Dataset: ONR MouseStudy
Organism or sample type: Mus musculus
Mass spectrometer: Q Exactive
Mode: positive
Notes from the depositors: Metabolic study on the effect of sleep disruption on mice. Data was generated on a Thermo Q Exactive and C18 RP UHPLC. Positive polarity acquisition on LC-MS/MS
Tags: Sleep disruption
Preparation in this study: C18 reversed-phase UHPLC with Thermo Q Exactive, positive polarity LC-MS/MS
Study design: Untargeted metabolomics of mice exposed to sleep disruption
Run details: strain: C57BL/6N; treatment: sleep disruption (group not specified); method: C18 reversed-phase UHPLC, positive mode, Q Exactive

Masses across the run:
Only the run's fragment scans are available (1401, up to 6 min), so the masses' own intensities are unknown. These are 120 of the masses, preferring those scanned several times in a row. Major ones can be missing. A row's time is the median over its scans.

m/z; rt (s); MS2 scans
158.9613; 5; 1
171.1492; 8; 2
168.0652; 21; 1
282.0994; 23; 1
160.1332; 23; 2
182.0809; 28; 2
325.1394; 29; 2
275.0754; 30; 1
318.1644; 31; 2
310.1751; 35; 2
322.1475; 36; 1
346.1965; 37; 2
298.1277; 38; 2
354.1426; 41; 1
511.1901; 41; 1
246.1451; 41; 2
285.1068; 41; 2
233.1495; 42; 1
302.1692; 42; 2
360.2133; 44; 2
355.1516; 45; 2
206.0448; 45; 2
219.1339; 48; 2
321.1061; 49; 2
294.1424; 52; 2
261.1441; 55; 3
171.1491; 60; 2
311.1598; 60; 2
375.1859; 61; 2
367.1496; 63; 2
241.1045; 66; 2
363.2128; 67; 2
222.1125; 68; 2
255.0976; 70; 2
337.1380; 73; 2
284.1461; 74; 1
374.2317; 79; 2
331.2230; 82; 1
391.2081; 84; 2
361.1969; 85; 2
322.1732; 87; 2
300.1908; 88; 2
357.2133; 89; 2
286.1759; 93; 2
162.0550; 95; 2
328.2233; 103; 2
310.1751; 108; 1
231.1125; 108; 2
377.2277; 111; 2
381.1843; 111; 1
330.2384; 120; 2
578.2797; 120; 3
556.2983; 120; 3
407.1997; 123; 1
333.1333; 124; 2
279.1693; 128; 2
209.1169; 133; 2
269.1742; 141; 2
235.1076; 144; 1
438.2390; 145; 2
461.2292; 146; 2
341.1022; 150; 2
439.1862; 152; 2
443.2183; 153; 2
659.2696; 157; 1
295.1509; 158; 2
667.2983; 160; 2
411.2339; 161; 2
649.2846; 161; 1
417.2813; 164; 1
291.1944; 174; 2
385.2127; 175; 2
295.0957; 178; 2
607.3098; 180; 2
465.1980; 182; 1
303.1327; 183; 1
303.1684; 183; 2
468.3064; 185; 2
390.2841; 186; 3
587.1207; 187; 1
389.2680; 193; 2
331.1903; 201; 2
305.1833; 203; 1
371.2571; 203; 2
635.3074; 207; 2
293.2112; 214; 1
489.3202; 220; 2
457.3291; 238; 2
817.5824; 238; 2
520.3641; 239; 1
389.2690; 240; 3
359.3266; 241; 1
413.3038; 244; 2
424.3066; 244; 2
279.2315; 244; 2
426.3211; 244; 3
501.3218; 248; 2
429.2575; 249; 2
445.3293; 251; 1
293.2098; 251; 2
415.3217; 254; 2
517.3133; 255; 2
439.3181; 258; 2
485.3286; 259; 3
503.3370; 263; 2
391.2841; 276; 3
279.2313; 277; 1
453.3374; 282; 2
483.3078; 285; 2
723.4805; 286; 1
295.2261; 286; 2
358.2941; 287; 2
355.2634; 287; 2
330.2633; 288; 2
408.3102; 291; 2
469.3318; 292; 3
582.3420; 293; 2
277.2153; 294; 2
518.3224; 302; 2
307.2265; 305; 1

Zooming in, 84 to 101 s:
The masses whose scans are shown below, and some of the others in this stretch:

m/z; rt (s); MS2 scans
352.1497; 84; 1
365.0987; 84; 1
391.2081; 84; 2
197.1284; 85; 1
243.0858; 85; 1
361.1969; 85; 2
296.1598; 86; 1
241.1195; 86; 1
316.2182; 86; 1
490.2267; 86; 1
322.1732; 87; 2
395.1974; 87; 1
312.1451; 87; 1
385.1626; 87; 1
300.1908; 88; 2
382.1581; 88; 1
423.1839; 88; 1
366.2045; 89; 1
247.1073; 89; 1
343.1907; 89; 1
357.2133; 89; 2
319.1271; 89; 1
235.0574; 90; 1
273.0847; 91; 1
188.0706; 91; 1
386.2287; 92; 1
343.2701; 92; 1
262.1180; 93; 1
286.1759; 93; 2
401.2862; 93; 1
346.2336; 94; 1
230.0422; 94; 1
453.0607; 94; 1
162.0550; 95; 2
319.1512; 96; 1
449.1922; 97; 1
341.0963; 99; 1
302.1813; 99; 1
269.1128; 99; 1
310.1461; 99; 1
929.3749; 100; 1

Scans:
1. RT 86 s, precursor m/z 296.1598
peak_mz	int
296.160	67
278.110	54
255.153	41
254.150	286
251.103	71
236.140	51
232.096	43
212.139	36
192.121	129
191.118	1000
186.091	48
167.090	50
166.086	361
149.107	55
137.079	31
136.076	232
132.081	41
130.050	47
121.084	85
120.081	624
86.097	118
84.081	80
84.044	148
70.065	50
Likely formula C14H18N2O4 ([M+NH4]+, ion C14H22N3O4+).
Ranked candidates for C14H18N2O4 [M+NH4]+: 2-(2-acetamidopropanoylamino)-3-phenylpropanoic acid, CC(=O)NC(C)C(=O)NC(Cc1ccccc1)C(=O)O 0.10; none of these 0.90
Peak formulas, by exact mass: 296.160: C14H22N3O4+ (precursor); 254.150: C12H20N3O3+ (loss of C2H2O); 251.103: C12H15N2O4+ (loss of C2H7N); 236.140: C12H18N3O2+ (loss of C2H4O2); 232.096: C13H14NO3+; 191.118: C11H15N2O+; 186.091: C12H12NO+; 166.086: C9H12NO2+; 149.107: C9H13N2+; 136.076: C8H10NO+; 132.081: C9H10N+; 130.050: C5H8NO3+; 120.081: C8H10N+; 86.097: C5H12N+; 84.081: C5H10N+; 84.044: C4H6NO+; 70.065: C4H8N+

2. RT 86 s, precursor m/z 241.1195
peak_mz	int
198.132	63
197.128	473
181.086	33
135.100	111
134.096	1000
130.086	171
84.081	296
Likely formula C11H16N2O4 ([M+H]+, ion C11H17N2O4+). Likely class: Carboxylic acids and derivatives.
Ranked candidates for C11H16N2O4 [M+H]+: NC(CCCCn1cccc1C(=O)O)C(=O)O (in silico) 0.12; none of these 0.88
Peak formulas, by exact mass: 197.128: C10H17N2O2+ (loss of CO2); 134.096: C9H12N+; 130.086: C6H12NO2+; 84.081: C5H10N+

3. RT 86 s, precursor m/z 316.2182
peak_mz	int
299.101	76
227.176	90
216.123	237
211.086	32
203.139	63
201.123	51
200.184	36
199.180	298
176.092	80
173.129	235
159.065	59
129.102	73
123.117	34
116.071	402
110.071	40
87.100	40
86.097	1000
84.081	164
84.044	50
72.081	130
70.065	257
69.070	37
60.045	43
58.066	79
Fragments with one fitting formula: 116.071 C5H10NO2+, 86.097 C5H12N+, 84.081 C5H10N+, 84.044 C4H6NO+, 72.081 C4H10N+, 70.065 C4H8N+, 58.066 C3H8N+. Often a marker: 86.097 (leucine or isoleucine immonium), 84.081 (lysine or pipecolate immonium), 70.065 (proline immonium); isomers are possible.

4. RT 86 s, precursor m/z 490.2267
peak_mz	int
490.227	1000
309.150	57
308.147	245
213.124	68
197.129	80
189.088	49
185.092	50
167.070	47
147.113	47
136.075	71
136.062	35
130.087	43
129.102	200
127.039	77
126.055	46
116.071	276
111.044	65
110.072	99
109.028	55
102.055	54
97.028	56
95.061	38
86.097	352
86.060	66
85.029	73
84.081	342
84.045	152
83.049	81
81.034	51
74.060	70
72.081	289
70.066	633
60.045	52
The ion is C22H36NO11+. Likely class: Prenol lipids. This scan alone may not settle the call.
Ranked candidates: C=CC1C(OC2OC(CO)C(O)C(O)C2O)OC=C(C(=O)OC)C1CC(=O)OCC[N+](C)(C)C as [M]+ (in silico) 0.12; C=C(C)CCOC(=O)CC1C(C(=O)OC)=COC(OC2OC(CO)C(O)C(O)C2O)C1=CC as [M+NH4]+ 0.11; none of these 0.77
Peak formulas, by exact mass: 490.227: C22H36NO11+ (precursor); 167.070: C9H11O3+; 136.075: C8H10NO+; 130.087: C6H12NO2+; 127.039: C6H7O3+; 126.055: C6H8NO2+; 116.071: C5H10NO2+; 111.044: C6H7O2+; 109.028: C6H5O2+; 102.055: C4H8NO2+; 97.028: C5H5O2+; 86.097: C5H12N+; 86.060: C4H8NO+; 85.029: C4H5O2+; 84.081: C5H10N+; 84.045: C4H6NO+; 83.049: C5H7O+; 81.034: C5H5O+; 74.060: C3H8NO+; 72.081: C4H10N+; 70.066: C4H8N+; 60.045: C2H6NO+

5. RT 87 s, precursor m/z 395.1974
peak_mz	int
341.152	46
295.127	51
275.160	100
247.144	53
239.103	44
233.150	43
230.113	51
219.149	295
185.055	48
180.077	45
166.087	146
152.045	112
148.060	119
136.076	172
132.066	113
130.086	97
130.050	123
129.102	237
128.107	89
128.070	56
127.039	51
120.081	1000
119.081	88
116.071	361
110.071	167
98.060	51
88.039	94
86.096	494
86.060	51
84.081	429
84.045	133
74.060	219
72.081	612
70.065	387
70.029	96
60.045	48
Fragments with one fitting formula: 132.066 C5H10NO3+, 130.050 C5H8NO3+, 120.081 C8H10N+, 119.081 C4H11N2O2+, 116.071 C5H10NO2+, 88.039 C3H6NO2+, 86.096 C5H12N+, 86.060 C4H8NO+, 84.081 C5H10N+, 84.045 C4H6NO+, 74.060 C3H8NO+, 72.081 C4H10N+, 70.065 C4H8N+, 70.029 C3H4NO+. Often a marker: 120.081 (phenylalanine immonium), 86.096 (leucine or isoleucine immonium), 84.081 (lysine or pipecolate immonium); isomers are possible. Formula candidates: C23H27N2O4+, score 0.11.

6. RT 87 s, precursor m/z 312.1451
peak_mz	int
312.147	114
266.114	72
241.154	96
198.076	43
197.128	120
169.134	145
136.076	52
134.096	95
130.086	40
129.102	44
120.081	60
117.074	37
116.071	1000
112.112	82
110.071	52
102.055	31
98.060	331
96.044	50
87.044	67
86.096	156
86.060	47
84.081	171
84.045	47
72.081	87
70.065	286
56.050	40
Tentative composition C15H22NO6+. This scan alone may not settle the call.
Peak formulas, by exact mass: 312.147: C15H22NO6+ (precursor); 198.076: C9H12NO4+; 136.076: C8H10NO+; 134.096: C9H12N+; 120.081: C8H10N+; 116.071: C5H10NO2+; 112.112: C7H14N+; 98.060: C5H8NO+; 96.044: C5H6NO+; 87.044: C4H7O2+; 86.096: C5H12N+; 86.060: C4H8NO+; 84.081: C5H10N+; 84.045: C4H6NO+; 72.081: C4H10N+; 70.065: C4H8N+

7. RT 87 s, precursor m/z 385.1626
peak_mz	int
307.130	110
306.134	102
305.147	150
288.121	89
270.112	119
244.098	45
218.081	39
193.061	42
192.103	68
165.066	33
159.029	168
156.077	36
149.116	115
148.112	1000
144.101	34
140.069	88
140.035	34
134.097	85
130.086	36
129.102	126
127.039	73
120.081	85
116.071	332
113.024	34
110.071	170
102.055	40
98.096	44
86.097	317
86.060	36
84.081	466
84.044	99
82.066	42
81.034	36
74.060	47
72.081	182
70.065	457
Fragments with one fitting formula: 148.112 C10H14N+, 134.097 C9H12N+, 127.039 C6H7O3+, 120.081 C8H10N+, 116.071 C5H10NO2+, 86.097 C5H12N+, 84.081 C5H10N+, 84.044 C4H6NO+, 72.081 C4H10N+, 70.065 C4H8N+. Often a marker: 86.097 (leucine or isoleucine immonium), 84.081 (lysine or pipecolate immonium), 70.065 (proline immonium); isomers are possible.

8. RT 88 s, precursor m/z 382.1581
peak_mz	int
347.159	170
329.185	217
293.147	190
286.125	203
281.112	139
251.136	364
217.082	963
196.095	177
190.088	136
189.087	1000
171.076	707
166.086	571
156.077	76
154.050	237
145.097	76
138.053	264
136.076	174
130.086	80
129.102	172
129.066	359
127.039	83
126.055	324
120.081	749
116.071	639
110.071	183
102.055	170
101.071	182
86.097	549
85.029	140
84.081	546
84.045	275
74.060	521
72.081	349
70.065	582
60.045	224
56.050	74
Likely formula C17H23N3O7 ([M+H]+, ion C17H24N3O7+). Likely class: Polypeptides.
Ranked candidates for C17H23N3O7 [M+H]+: Thr-Asp-Phe, CC(O)C(N)C(=O)NC(CC(=O)O)C(=O)NC(Cc1ccccc1)C(=O)O 0.13; Asp-Thr-Phe, CC(O)C(NC(=O)C(N)CC(=O)O)C(=O)NC(Cc1ccccc1)C(=O)O 0.05; none of these 0.82
Peak formulas, by exact mass: 281.112: C13H17N2O5+; 217.082: C8H13N2O5+; 189.087: C7H13N2O4+; 171.076: C7H11N2O3+; 166.086: C9H12NO2+; 156.077: C6H10N3O2+; 154.050: C7H8NO3+; 145.097: C6H13N2O2+; 136.076: C8H10NO+; 130.086: C6H12NO2+; 129.102: C6H13N2O+; 129.066: C5H9N2O2+; 127.039: C6H7O3+; 126.055: C6H8NO2+; 120.081: C8H10N+; 116.071: C5H10NO2+; 110.071: C5H8N3+; 102.055: C4H8NO2+; 101.071: C4H9N2O+; 86.097: C5H12N+; 85.029: C4H5O2+; 84.081: C5H10N+; 84.045: C4H6NO+; 74.060: C3H8NO+; 72.081: C4H10N+; 70.065: C4H8N+; 60.045: C2H6NO+; 56.050: C3H6N+

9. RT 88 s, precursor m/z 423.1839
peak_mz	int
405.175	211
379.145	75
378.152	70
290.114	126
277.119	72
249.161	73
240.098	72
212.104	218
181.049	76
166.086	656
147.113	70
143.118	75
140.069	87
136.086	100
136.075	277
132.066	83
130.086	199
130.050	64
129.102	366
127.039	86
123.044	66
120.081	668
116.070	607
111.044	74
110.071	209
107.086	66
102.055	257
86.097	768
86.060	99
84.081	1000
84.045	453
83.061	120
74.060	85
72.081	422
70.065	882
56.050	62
Neutral losses: H2O to 405.175. Fragments with one fitting formula: 136.086 C7H10N3+, 132.066 C5H10NO3+, 130.050 C5H8NO3+, 127.039 C6H7O3+, 123.044 C7H7O2+, 120.081 C8H10N+, 116.070 C5H10NO2+, 110.071 C5H8N3+, 107.086 C8H11+, 102.055 C4H8NO2+, 86.097 C5H12N+, 86.060 C4H8NO+, 84.081 C5H10N+, 84.045 C4H6NO+, 83.061 C4H7N2+, 74.060 C3H8NO+, 72.081 C4H10N+, 70.065 C4H8N+, 56.050 C3H6N+. Often a marker: 120.081 (phenylalanine immonium), 110.071 (histidine immonium), 86.097 (leucine or isoleucine immonium); isomers are possible. Formula candidates: C23H27N4O2S+, score 0.22.

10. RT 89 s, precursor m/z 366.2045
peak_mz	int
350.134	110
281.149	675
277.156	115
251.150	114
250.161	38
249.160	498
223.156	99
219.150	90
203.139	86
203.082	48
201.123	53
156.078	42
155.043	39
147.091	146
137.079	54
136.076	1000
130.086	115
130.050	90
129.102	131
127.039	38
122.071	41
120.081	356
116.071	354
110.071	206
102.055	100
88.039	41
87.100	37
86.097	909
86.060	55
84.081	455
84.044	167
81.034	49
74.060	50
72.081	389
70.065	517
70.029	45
Tentatively Tyr-Ile-Ala, CCC(C)C(NC(=O)C(N)Cc1ccc(O)cc1)C(=O)NC(C)C(=O)O or a related isomer (C18H27N3O5, [M+H]+).
Peak formulas, by exact mass: 281.149: C14H21N2O4+ (loss of C4H7NO); 277.156: C15H21N2O3+ (loss of C3H7NO2); 251.150: C14H21NO3+•; 249.160: C14H21N2O2+; 219.150: C13H19N2O+; 203.139: C9H19N2O3+; 203.082: C11H11N2O2+; 201.123: C9H17N2O3+; 156.078: C6H10N3O2+; 147.091: C9H11N2+; 136.076: C8H10NO+; 130.086: C6H12NO2+; 130.050: C5H8NO3+; 129.102: C6H13N2O+; 122.071: C6H8N3+; 120.081: C8H10N+; 116.071: C5H10NO2+; 110.071: C5H8N3+; 102.055: C4H8NO2+; 88.039: C3H6NO2+; 86.097: C5H12N+; 86.060: C4H8NO+; 84.081: C5H10N+; 84.044: C4H6NO+; 81.034: C5H5O+; 74.060: C3H8NO+; 72.081: C4H10N+; 70.065: C4H8N+; 70.029: C3H4NO+

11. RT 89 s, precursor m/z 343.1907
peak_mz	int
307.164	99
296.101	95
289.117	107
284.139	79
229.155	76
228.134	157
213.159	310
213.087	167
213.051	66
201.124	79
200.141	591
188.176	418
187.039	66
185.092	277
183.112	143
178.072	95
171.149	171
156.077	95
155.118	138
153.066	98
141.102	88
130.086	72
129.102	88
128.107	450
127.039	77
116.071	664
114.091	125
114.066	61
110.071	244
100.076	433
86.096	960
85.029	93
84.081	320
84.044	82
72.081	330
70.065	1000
Fragments with one fitting formula: 155.118 C8H15N2O+, 116.071 C5H10NO2+, 86.096 C5H12N+, 85.029 C4H5O2+, 84.081 C5H10N+, 84.044 C4H6NO+, 72.081 C4H10N+, 70.065 C4H8N+. Often a marker: 86.096 (leucine or isoleucine immonium), 84.081 (lysine or pipecolate immonium), 70.065 (proline immonium); isomers are possible.

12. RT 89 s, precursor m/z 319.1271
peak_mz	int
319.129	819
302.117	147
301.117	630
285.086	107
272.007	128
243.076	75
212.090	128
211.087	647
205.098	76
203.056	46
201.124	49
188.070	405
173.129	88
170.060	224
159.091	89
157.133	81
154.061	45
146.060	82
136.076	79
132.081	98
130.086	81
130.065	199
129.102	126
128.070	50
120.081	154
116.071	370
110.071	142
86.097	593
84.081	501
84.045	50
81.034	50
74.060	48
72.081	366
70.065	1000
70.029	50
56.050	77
Likely formula C16H18N2O5 ([M+H]+, ion C16H19N2O5+). This scan alone may not settle the call.
Ranked candidates for C16H18N2O5 [M+H]+: 1-(9H-pyrido[3,4-b]indol-1-yl)pentane-1,2,3,4,5-pentol, OCC(O)C(O)C(O)C(O)c1nccc2c1[nH]c1ccccc12 (in silico) 0.07; OCc1cc2c([nH]c3ccccc32)c(C(O)C(O)C(O)CO)n1 0.04; 1-(1H-perimidin-2-yl)pentane-1,2,3,4,5-pentol, OCC(O)C(O)C(O)C(O)C1=Nc2cccc3cccc(c23)N1 0.03; none of these 0.86
Peak formulas, by exact mass: 319.129: C16H19N2O5+ (precursor); 301.117: C16H17N2O4+ (loss of H2O); 285.086: C15H13N2O4+; 243.076: C13H11N2O3+ (loss of C3H8O2); 211.087: C13H11N2O+; 205.098: C11H13N2O2+; 188.070: C11H10NO2+; 170.060: C11H8NO+; 159.091: C10H11N2+; 146.060: C9H8NO+; 136.076: C8H10NO+; 132.081: C9H10N+; 130.086: C6H12NO2+; 130.065: C9H8N+; 129.102: C6H13N2O+; 128.070: C6H10NO2+; 120.081: C8H10N+; 116.071: C5H10NO2+; 86.097: C5H12N+; 84.081: C5H10N+; 84.045: C4H6NO+; 81.034: C5H5O+; 74.060: C3H8NO+; 72.081: C4H10N+; 70.065: C4H8N+; 70.029: C3H4NO+; 56.050: C3H6N+

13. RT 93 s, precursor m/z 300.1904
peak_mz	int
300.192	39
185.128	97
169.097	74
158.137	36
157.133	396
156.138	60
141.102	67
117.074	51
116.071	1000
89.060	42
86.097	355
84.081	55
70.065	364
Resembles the [M+H]+ spectrum of H-Ile-Pro-OH (CCC(C)C(N)C(=O)N1CCCC1C(=O)O, m/z 229.1547); the precursor differs by +C3H5NO. Ion C14H26N3O4+, neutral C14H25N3O4. The scaffold is a hypothesis.
Peak formulas, by exact mass: 300.192: C14H26N3O4+ (precursor); 157.133: C8H17N2O+; 141.102: C7H13N2O+; 116.071: C5H10NO2+; 86.097: C5H12N+; 70.065: C4H8N+

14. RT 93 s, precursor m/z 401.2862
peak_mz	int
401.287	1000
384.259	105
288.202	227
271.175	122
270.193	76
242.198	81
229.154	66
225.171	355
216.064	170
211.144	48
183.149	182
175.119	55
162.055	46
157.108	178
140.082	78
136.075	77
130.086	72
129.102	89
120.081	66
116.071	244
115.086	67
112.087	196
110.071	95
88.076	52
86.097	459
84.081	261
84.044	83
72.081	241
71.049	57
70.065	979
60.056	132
Likely formula C18H36N6O4 ([M+H]+, ion C18H37N6O4+). Likely class: Polypeptides.
Ranked candidates for C18H36N6O4 [M+H]+: Arg-Ile-Ile, CCC(C)C(NC(=O)C(NC(=O)C(N)CCCN=C(N)N)C(C)CC)C(=O)O 0.08; Arg-Ile-Leu, CCC(C)C(NC(=O)C(N)CCCN=C(N)N)C(=O)NC(CC(C)C)C(=O)O 0.04; Arg-Leu-Ile, CCC(C)C(NC(=O)C(CC(C)C)NC(=O)C(N)CCCN=C(N)N)C(=O)O 0.04; none of these 0.84
Peak formulas, by exact mass: 401.287: C18H37N6O4+ (precursor); 384.259: C18H34N5O4+ (loss of NH3); 288.202: C12H26N5O3+; 270.193: C12H24N5O2+; 242.198: C11H24N5O+; 229.154: C11H21N2O3+; 225.171: C11H21N4O+; 211.144: C11H19N2O2+; 183.149: C10H19N2O+; 175.119: C6H15N4O2+; 162.055: C9H8NO2+; 157.108: C6H13N4O+; 140.082: C6H10N3O+; 136.075: C8H10NO+; 130.086: C6H12NO2+; 129.102: C6H13N2O+; 120.081: C8H10N+; 116.071: C5H10NO2+; 115.086: C5H11N2O+; 112.087: C5H10N3+; 110.071: C5H8N3+; 88.076: C4H10NO+; 86.097: C5H12N+; 84.081: C5H10N+; 84.044: C4H6NO+; 72.081: C4H10N+; 71.049: C4H7O+; 70.065: C4H8N+

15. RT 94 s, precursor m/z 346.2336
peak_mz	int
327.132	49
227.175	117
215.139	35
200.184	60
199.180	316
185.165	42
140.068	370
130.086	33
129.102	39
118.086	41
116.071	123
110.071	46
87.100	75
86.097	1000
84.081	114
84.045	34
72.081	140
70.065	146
Likely formula C16H31N3O5 ([M+H]+, ion C16H32N3O5+).
Peak formulas, by exact mass: 227.175: C12H23N2O2+; 199.180: C11H23N2O+; 185.165: C10H21N2O+; 118.086: C5H12NO2+; 116.071: C5H10NO2+; 110.071: C5H8N3+; 86.097: C5H12N+; 84.081: C5H10N+; 72.081: C4H10N+; 70.065: C4H8N+

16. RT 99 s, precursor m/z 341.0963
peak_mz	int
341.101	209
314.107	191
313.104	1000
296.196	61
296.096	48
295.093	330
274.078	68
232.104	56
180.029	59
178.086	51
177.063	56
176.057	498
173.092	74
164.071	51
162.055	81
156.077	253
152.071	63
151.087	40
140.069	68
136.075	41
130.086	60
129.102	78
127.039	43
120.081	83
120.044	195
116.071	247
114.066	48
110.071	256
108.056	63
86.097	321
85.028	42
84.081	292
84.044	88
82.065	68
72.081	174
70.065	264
Likely formula C15H12N6O4 ([M+H]+, ion C15H13N6O4+). Likely class: Pteridines and derivatives.
Ranked candidates for C15H12N6O4 [M+H]+: Nc1nc2ncc(CN(C=O)c3ccc(C(=O)O)cc3)nc2c(=O)[nH]1 0.44; Nc1nc2ncc(CNc3ccc(C(=O)C(=O)O)cc3)nc2c(=O)[nH]1 0.12; Nc1nc2ncc(CNc3ccc(C(=O)OC=O)cc3)nc2c(=O)[nH]1 (in silico) 0.03; none of these 0.41
Peak formulas, by exact mass: 341.101: C15H13N6O4+ (precursor); 313.104: C14H13N6O3+ (loss of CO); 295.093: C14H11N6O2+ (loss of CH2O2); 180.029: C8H6NO4+; 176.057: C7H6N5O+; 164.071: C9H10NO2+; 162.055: C9H8NO2+; 127.039: C6H7O3+; 120.044: C7H6NO+; 110.071: C5H8N3+; 108.056: C5H6N3+; 85.028: C4H5O2+; 84.044: C4H6NO+; 82.065: C5H8N+

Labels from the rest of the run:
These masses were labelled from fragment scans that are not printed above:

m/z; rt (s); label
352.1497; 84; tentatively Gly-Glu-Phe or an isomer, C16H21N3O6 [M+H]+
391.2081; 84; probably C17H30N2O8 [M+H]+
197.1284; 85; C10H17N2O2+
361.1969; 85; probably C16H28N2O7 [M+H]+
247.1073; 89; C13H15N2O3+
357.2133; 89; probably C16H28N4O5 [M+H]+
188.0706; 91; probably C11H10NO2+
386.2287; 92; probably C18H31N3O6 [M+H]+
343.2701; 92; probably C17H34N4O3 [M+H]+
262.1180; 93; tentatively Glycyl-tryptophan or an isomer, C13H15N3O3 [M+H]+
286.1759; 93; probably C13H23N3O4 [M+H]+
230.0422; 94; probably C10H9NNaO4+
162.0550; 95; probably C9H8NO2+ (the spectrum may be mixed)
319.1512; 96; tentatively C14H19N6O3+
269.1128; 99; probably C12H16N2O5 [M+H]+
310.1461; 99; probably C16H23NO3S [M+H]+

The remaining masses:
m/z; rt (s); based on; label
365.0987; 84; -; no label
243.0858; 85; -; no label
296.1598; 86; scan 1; probably C14H18N2O4 [M+NH4]+
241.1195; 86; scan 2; probably C11H16N2O4 [M+H]+
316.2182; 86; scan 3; no label
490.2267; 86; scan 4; probably C22H36NO11+
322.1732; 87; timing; probably [M+Na]+ of the molecule that gives 300.1908 (C14H25N3O4)
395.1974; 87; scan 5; no label
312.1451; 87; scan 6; tentatively C15H22NO6+
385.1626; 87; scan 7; no label
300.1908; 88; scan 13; probably C14H25N3O4 [M+H]+
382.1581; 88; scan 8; probably C17H23N3O7 [M+H]+
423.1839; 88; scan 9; no label
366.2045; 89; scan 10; tentatively Tyr-Ile-Ala or an isomer, C18H27N3O5 [M+H]+
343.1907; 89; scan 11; no label
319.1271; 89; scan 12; probably C16H18N2O5 [M+H]+
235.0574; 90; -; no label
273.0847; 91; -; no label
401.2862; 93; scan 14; probably C18H36N6O4 [M+H]+
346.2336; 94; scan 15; probably C16H31N3O5 [M+H]+
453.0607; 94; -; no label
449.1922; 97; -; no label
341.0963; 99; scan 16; probably C15H12N6O4 [M+H]+
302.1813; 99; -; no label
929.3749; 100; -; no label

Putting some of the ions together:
- At 88 s, 2 masses probably come from one molecule, C14H25N3O4: 300.1908 [M+H]+ and 322.1732 [M+Na]+.